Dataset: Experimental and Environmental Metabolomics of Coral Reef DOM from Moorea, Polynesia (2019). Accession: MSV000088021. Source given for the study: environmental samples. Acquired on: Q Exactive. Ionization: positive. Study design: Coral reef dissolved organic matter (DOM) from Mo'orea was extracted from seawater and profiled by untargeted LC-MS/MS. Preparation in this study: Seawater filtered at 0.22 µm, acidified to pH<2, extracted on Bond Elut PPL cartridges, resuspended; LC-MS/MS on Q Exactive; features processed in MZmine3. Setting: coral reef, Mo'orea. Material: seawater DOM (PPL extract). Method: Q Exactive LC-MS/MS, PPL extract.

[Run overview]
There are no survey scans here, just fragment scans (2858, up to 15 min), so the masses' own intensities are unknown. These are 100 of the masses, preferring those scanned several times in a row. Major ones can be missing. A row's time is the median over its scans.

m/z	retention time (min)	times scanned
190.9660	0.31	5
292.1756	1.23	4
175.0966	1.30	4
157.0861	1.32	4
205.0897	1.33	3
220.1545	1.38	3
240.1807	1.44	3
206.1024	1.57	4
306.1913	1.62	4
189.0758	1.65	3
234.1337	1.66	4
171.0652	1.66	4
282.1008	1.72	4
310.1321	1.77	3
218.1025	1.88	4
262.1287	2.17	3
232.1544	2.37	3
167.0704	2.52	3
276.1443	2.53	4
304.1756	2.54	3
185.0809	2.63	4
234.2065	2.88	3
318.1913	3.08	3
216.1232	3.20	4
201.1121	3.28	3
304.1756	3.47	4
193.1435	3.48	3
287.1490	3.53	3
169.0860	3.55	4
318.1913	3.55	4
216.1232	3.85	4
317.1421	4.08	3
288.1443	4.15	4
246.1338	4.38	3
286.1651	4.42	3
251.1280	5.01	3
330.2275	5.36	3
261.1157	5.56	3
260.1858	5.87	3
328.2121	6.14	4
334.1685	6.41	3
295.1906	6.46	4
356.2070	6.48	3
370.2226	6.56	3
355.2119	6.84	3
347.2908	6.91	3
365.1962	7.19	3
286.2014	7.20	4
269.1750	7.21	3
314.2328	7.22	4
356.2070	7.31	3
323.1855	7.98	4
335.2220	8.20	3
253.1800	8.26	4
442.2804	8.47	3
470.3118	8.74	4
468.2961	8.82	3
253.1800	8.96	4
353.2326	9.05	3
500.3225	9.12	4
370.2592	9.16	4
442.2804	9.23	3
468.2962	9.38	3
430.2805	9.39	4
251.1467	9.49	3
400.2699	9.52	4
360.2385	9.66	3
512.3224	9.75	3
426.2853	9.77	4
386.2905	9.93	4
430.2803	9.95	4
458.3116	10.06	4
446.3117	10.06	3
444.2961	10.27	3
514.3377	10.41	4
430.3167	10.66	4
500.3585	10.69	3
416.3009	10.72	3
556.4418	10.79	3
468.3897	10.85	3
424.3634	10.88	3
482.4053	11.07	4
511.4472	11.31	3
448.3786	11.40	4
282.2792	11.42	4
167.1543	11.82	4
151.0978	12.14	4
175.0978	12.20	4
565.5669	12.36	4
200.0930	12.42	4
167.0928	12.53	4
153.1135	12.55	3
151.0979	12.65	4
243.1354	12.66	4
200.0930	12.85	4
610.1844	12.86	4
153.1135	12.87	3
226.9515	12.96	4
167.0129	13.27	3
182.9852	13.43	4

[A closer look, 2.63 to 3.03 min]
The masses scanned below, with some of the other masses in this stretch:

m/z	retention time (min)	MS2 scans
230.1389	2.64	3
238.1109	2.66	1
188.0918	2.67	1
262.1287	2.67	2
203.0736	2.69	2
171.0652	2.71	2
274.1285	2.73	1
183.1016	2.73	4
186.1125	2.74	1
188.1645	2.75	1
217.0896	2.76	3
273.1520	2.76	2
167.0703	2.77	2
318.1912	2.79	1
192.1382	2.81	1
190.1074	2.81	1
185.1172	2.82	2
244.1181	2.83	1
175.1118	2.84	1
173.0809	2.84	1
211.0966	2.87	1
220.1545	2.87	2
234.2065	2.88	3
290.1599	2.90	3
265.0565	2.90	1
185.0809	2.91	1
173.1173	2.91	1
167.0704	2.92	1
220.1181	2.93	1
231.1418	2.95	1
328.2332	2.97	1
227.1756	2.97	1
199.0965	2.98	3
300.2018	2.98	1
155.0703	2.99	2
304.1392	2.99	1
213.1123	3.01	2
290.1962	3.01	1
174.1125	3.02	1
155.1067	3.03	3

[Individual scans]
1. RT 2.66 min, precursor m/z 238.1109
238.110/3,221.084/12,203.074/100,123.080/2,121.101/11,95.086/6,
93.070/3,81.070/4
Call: Likely formula C9H16O4S ([M+NH4]+, ion C9H20NO4S+). Confidence 0.96.
Peak formulas, by exact mass:
81.070: C6H9+
95.086: C7H11+
203.074: C9H15O3S+
221.084: C9H17O4S+
238.110: precursor

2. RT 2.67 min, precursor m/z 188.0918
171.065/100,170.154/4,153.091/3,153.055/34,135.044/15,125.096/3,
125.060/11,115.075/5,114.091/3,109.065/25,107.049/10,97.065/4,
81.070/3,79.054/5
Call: Likely formula C8H10O4 ([M+NH4]+, ion C8H14NO4+). Confidence 0.95.
Peak formulas, by exact mass:
79.054: C6H7+
97.065: C6H9O+
107.049: C7H7O+
109.065: C7H9O+
115.075: C6H11O2+
135.044: C8H7O2+
153.055: C8H9O3+
171.065: C8H11O4+

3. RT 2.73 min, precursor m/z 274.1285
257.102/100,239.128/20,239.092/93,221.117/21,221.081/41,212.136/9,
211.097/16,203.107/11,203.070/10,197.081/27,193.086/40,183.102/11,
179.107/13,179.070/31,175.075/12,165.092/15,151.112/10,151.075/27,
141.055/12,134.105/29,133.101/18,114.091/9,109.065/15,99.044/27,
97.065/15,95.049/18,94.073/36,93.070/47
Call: Composition C12H20NO6+; not identified further. Confidence 1.00.
Peak formulas, by exact mass:
93.070: C7H9+
95.049: C6H7O+
97.065: C6H9O+
99.044: C5H7O2+
109.065: C7H9O+
141.055: C7H9O3+
151.075: C9H11O2+
151.112: C10H15O+
175.075: C11H11O2+
179.070: C10H11O3+
179.107: C11H15O2+
183.102: C10H15O3+
193.086: C11H13O3+
197.081: C10H13O4+
203.070: C12H11O3+
211.097: C11H15O4+
221.081: C12H13O4+
239.092: C12H15O5+
257.102: C12H17O6+

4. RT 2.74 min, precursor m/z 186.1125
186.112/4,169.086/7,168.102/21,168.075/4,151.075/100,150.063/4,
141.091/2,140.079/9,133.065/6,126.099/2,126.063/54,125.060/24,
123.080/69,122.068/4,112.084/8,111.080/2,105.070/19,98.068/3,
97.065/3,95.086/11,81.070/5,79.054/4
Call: Composition C9H16NO3+; not identified further. Confidence 1.00.
Peak formulas, by exact mass:
79.054: C6H7+
81.070: C6H9+
95.086: C7H11+
105.070: C8H9+
133.065: C9H9O+
151.075: C9H11O2+
168.102: C9H14NO2+
169.086: C9H13O3+
186.112: precursor

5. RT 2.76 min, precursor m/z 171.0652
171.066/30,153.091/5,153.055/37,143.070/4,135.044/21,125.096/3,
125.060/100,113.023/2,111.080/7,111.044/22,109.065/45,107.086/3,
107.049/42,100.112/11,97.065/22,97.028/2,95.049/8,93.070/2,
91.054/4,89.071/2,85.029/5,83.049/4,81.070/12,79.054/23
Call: Appears at about the same time as scan 2, and together they fit one molecule, C8H10O4, as [M+NH4]+ there and [M+H]+ here. So this ion is probably C8H11O4+.
Peak formulas, by exact mass:
79.054: C6H7+
81.070: C6H9+
85.029: C4H5O2+
95.049: C6H7O+
97.065: C6H9O+
107.049: C7H7O+
109.065: C7H9O+
111.044: C6H7O2+
135.044: C8H7O2+
153.055: C8H9O3+
171.066: precursor

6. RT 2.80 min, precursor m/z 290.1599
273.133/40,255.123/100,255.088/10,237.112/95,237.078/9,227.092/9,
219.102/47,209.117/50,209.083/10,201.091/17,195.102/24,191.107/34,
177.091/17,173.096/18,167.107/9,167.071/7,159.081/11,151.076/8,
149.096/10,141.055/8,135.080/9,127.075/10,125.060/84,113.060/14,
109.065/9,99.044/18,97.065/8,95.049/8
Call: Likely formula C13H20O6 ([M+NH4]+, ion C13H24NO6+). Confidence 0.96.
Peak formulas, by exact mass:
95.049: C6H7O+
97.065: C6H9O+
99.044: C5H7O2+
109.065: C7H9O+
113.060: C6H9O2+
127.075: C7H11O2+
141.055: C7H9O3+
151.076: C9H11O2+
159.081: C11H11O+
167.107: C10H15O2+
173.096: C12H13O+
177.091: C11H13O2+
191.107: C12H15O2+
195.102: C11H15O3+
201.091: C13H13O2+
209.117: C12H17O3+
219.102: C13H15O3+
227.092: C11H15O5+
237.112: C13H17O4+
255.123: C13H19O5+
273.133: C13H21O6+

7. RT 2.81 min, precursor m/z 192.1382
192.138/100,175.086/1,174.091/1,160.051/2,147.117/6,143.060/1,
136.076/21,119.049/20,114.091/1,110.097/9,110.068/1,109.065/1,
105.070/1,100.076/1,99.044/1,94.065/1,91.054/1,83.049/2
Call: Likely formula C12H17NO ([M+H]+, ion C12H18NO+). Confidence 0.95. Likely class: Benzene and substituted derivatives.
Peak formulas, by exact mass:
83.049: C5H7O+
100.076: C5H10NO+
110.097: C7H12N+
114.091: C6H12NO+
119.049: C8H7O+
136.076: C8H10NO+
147.117: C11H15+
192.138: precursor

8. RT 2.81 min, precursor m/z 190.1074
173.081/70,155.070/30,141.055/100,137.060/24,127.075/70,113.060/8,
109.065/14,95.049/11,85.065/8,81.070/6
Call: Likely formula C8H12O4 ([M+NH4]+, ion C8H16NO4+). Confidence 0.92.
Peak formulas, by exact mass:
81.070: C6H9+
85.065: C5H9O+
95.049: C6H7O+
109.065: C7H9O+
113.060: C6H9O2+
127.075: C7H11O2+
137.060: C8H9O2+
141.055: C7H9O3+
155.070: C8H11O3+
173.081: C8H13O4+
Chance of each structure for C8H12O4 [M+NH4]+:
CC1(CCC(=O)O)CCC(=O)O1 (in silico) (11%)
2-(7-oxooxepan-2-yl)acetic acid, O=C(O)CC1CCCCC(=O)O1 (8%)
CC1(C)OC(=O)CC1CC(=O)O (4%)
2-(3,3-dimethyl-5-oxooxolan-2-yl)acetic acid, CC1(C)CC(=O)OC1CC(=O)O (4%)
none of these (73%)

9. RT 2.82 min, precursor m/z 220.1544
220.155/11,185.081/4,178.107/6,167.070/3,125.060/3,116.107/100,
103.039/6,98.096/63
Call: Composition C10H22NO4+; not identified further. Confidence 1.00.
Peak formulas, by exact mass:
98.096: C6H12N+
103.039: C4H7O3+
116.107: C6H14NO+
178.107: C7H16NO4+
220.155: precursor

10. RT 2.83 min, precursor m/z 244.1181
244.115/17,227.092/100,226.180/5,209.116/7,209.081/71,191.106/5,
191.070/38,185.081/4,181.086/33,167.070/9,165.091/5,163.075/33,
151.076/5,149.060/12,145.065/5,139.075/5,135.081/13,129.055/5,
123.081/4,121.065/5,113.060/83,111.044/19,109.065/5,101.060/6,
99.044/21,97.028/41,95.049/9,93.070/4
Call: Composition C11H18NO5+; not identified further. Confidence 1.00.
Peak formulas, by exact mass:
93.070: C7H9+
95.049: C6H7O+
97.028: C5H5O2+
99.044: C5H7O2+
101.060: C5H9O2+
109.065: C7H9O+
111.044: C6H7O2+
113.060: C6H9O2+
121.065: C8H9O+
129.055: C6H9O3+
145.065: C10H9O+
149.060: C9H9O2+
151.076: C9H11O2+
163.075: C10H11O2+
167.070: C9H11O3+
181.086: C10H13O3+
185.081: C9H13O4+
191.070: C11H11O3+
209.081: C11H13O4+
227.092: C11H15O5+

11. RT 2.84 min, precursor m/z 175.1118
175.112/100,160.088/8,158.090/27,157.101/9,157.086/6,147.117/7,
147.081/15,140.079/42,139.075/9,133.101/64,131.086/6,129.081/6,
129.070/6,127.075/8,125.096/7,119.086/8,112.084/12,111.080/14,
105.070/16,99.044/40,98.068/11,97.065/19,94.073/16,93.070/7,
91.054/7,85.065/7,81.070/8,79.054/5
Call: Composition C12H15O+; not identified further. Confidence 1.00.
Peak formulas, by exact mass:
79.054: C6H7+
81.070: C6H9+
85.065: C5H9O+
91.054: C7H7+
93.070: C7H9+
97.065: C6H9O+
105.070: C8H9+
111.080: C7H11O+
119.086: C9H11+
125.096: C8H13O+
129.070: C10H9+
131.086: C10H11+
147.081: C10H11O+
147.117: C11H15+
157.101: C12H13+
160.088: C11H12O+•
175.112: precursor

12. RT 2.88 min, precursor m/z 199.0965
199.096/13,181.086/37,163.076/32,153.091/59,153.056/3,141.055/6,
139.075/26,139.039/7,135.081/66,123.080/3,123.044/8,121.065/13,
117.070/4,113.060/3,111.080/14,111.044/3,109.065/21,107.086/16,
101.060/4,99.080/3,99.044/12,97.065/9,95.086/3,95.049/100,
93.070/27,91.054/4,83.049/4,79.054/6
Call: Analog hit: Hydroxyphenyllactic acid | O=C(O)C(O)Cc1ccc(O)cc1 | [M+H]+ | delta +16.0313 | +CH4. That gives C10H14O4 ([M+H]+). The formula is firmer than the structure.
Peak formulas, by exact mass:
79.054: C6H7+
91.054: C7H7+
93.070: C7H9+
95.049: C6H7O+
95.086: C7H11+
97.065: C6H9O+
101.060: C5H9O2+
107.086: C8H11+
109.065: C7H9O+
111.080: C7H11O+
113.060: C6H9O2+
121.065: C8H9O+
123.044: C7H7O2+
163.076: C10H11O2+
181.086: C10H13O3+
199.096: precursor

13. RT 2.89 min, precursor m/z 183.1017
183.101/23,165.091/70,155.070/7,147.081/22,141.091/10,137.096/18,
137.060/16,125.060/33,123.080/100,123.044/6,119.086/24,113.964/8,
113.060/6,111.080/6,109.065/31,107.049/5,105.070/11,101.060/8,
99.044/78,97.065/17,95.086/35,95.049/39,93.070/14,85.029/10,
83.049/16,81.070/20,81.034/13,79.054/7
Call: Composition C10H15O3+; not identified further. Confidence 0.97.
Peak formulas, by exact mass:
79.054: C6H7+
81.034: C5H5O+
81.070: C6H9+
83.049: C5H7O+
85.029: C4H5O2+
93.070: C7H9+
95.049: C6H7O+
95.086: C7H11+
97.065: C6H9O+
99.044: C5H7O2+
101.060: C5H9O2+
105.070: C8H9+
107.049: C7H7O+
109.065: C7H9O+
111.080: C7H11O+
113.060: C6H9O2+
119.086: C9H11+
123.044: C7H7O2+
137.060: C8H9O2+
137.096: C9H13O+
141.091: C8H13O2+
147.081: C10H11O+
155.070: C8H11O3+
183.101: precursor

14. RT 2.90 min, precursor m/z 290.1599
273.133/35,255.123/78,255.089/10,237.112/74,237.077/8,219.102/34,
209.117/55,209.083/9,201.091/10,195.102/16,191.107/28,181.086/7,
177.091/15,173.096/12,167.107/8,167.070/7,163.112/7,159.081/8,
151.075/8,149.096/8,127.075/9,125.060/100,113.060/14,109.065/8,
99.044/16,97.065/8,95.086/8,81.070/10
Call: Likely formula C13H20O6 ([M+NH4]+, ion C13H24NO6+). Confidence 0.96.
Peak formulas, by exact mass:
81.070: C6H9+
95.086: C7H11+
97.065: C6H9O+
99.044: C5H7O2+
109.065: C7H9O+
113.060: C6H9O2+
127.075: C7H11O2+
151.075: C9H11O2+
159.081: C11H11O+
163.112: C11H15O+
167.107: C10H15O2+
173.096: C12H13O+
177.091: C11H13O2+
181.086: C10H13O3+
191.107: C12H15O2+
195.102: C11H15O3+
201.091: C13H13O2+
209.117: C12H17O3+
219.102: C13H15O3+
237.112: C13H17O4+
255.123: C13H19O5+
273.133: C13H21O6+

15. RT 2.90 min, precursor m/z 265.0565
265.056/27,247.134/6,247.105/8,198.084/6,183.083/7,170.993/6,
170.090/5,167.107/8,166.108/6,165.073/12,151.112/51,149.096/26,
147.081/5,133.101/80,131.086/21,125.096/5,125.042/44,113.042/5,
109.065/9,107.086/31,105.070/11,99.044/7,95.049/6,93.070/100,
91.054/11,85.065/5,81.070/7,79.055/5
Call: Best ion formula, uncertain: C10H17O4S2+. Confidence 0.54.
Peak formulas, by exact mass:
79.055: C6H7+
81.070: C6H9+
85.065: C5H9O+
91.054: C7H7+
93.070: C7H9+
95.049: C6H7O+
99.044: C5H7O2+
105.070: C8H9+
107.086: C8H11+
109.065: C7H9O+
113.042: C6H9S+
125.042: C7H9S+
125.096: C8H13O+
131.086: C10H11+
147.081: C10H11O+
151.112: C10H15O+
165.073: C10H13S+
167.107: C10H15O2+
170.993: C7H7OS2+
183.083: C10H15OS+
265.056: precursor
Chance of each structure for C10H16O4S2 [M+H]+:
CC1(C)C2CCC1(CS(=O)(=O)OS)C(=O)C2 (14%)
CC1(C)C2(S)CCC1(CS(=O)(=O)O)C(=O)C2 (4%)
none of these (82%)

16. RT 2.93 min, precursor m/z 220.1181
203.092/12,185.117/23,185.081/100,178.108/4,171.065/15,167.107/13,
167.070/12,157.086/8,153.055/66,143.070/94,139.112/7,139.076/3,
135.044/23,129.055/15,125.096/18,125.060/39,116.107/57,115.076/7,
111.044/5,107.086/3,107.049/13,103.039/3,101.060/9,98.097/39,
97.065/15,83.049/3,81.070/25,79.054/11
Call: Composition C9H18NO5+; not identified further. Confidence 1.00.
Peak formulas, by exact mass:
79.054: C6H7+
81.070: C6H9+
97.065: C6H9O+
101.060: C5H9O2+
107.049: C7H7O+
111.044: C6H7O2+
115.076: C6H11O2+
125.096: C8H13O+
129.055: C6H9O3+
135.044: C8H7O2+
143.070: C7H11O3+
153.055: C8H9O3+
157.086: C8H13O3+
167.070: C9H11O3+
171.065: C8H11O4+
185.081: C9H13O4+
203.092: C9H15O5+

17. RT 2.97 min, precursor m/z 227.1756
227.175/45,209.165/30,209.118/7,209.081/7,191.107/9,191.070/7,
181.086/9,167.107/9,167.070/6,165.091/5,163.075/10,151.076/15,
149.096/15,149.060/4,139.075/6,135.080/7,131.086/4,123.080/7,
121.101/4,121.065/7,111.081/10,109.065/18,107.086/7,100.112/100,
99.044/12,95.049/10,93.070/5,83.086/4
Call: Composition C12H23N2O2+; not identified further. Confidence 0.91.
Peak formulas, by exact mass:
83.086: C6H11+
93.070: C7H9+
95.049: C6H7O+
99.044: C5H7O2+
100.112: C6H14N+
107.086: C8H11+
109.065: C7H9O+
111.081: C7H11O+
121.065: C8H9O+
131.086: C10H11+
167.107: C10H15O2+
209.165: C12H21N2O+
227.175: precursor

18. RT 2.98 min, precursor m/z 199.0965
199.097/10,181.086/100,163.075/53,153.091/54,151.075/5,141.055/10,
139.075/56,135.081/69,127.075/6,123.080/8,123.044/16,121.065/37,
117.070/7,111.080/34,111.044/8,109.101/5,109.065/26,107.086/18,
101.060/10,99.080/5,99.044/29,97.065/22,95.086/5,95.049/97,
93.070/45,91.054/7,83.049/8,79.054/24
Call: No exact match. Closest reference: 7,8-dihydroxy-3,5,7-trimethyl-8,8a-dihydro-1H-isochromen-6(7H)-one, CC1=CC2=C(C)C(=O)C(C)(O)C(O)C2CO1 ([M+H]+ 225.1121), shifted by -26.0157 (-C2H2). That gives C10H14O4 ([M+H]+). The scaffold is a hypothesis.
Peak formulas, by exact mass:
79.054: C6H7+
83.049: C5H7O+
91.054: C7H7+
93.070: C7H9+
95.049: C6H7O+
97.065: C6H9O+
107.086: C8H11+
109.065: C7H9O+
109.101: C8H13+
111.080: C7H11O+
117.070: C9H9+
121.065: C8H9O+
123.044: C7H7O2+
151.075: C9H11O2+
163.075: C10H11O2+
181.086: C10H13O3+
199.097: precursor

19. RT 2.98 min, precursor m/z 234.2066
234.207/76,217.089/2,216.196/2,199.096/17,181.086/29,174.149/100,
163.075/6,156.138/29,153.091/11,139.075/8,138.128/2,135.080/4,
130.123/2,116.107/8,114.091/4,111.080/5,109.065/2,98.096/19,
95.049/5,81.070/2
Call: Likely formula C12H27NO3 ([M+H]+, ion C12H28NO3+). Confidence 0.97. Likely class: Organooxygen compounds.
Peak formulas, by exact mass:
95.049: C6H7O+
98.096: C6H12N+
111.080: C7H11O+
116.107: C6H14NO+
156.138: C9H18NO+
174.149: C9H20NO2+
234.207: precursor

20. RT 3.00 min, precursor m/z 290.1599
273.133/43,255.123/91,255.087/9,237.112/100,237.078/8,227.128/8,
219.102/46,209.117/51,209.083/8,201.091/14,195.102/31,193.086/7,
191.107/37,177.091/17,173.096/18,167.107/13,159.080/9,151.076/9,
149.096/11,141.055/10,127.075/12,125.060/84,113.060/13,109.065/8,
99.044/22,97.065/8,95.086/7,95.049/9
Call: Likely formula C13H20O6 ([M+NH4]+, ion C13H24NO6+). Confidence 0.97.
Peak formulas, by exact mass:
95.049: C6H7O+
95.086: C7H11+
97.065: C6H9O+
99.044: C5H7O2+
109.065: C7H9O+
113.060: C6H9O2+
127.075: C7H11O2+
141.055: C7H9O3+
151.076: C9H11O2+
159.080: C11H11O+
167.107: C10H15O2+
173.096: C12H13O+
177.091: C11H13O2+
191.107: C12H15O2+
193.086: C11H13O3+
195.102: C11H15O3+
201.091: C13H13O2+
209.117: C12H17O3+
219.102: C13H15O3+
227.128: C12H19O4+
237.112: C13H17O4+
255.123: C13H19O5+
273.133: C13H21O6+

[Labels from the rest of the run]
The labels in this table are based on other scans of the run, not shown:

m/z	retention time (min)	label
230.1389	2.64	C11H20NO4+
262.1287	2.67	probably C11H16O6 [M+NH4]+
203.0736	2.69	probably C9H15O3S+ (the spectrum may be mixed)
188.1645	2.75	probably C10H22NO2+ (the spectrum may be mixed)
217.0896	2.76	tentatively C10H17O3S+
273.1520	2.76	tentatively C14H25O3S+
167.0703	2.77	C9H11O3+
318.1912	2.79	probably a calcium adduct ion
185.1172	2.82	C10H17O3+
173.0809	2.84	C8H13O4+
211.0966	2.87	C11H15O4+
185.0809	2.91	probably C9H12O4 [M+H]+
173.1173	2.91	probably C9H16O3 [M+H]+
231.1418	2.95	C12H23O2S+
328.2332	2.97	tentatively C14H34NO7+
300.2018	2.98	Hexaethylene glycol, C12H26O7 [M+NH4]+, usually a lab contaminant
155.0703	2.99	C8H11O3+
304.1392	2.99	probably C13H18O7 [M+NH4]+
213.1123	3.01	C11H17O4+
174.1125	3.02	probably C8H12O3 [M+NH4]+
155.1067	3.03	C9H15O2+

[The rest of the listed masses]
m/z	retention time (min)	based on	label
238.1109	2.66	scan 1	probably C9H16O4S [M+NH4]+
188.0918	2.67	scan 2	probably C8H10O4 [M+NH4]+
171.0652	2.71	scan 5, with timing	probably [M+H]+ of the molecule that gives 188.0918 (C8H10O4)
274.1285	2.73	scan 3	C12H20NO6+
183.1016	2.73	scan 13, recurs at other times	C10H15O3+ (perhaps background, or a peak's tail)
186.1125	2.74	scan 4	C9H16NO3+
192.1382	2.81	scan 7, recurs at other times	probably C12H17NO [M+H]+ (perhaps background, or a peak's tail)
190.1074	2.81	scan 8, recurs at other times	probably C8H12O4 [M+NH4]+ (perhaps background, or a peak's tail)
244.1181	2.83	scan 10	C11H18NO5+
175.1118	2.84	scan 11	C12H15O+
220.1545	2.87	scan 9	C10H22NO4+
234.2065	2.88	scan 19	probably C12H27NO3 [M+H]+
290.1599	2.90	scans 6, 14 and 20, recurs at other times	probably C13H20O6 [M+NH4]+ (perhaps background, or a peak's tail)
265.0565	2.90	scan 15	tentatively C10H17O4S2+
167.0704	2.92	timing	probably [M+H-H2O]+ of the molecule that gives 185.0809 (C9H12O4)
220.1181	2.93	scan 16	C9H18NO5+
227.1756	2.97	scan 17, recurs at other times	C12H23N2O2+ (perhaps background, or a peak's tail)
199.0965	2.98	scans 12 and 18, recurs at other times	probably C10H14O4 [M+H]+ (perhaps background, or a peak's tail)
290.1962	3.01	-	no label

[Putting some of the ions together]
- At 2.67 min, 2 masses probably come from one molecule, C8H10O4: 188.0918 [M+NH4]+ and 171.0652 [M+H]+.
- At 2.91 min, 2 masses probably come from one molecule, C9H12O4: 185.0809 [M+H]+ and 167.0704 [M+H-H2O]+.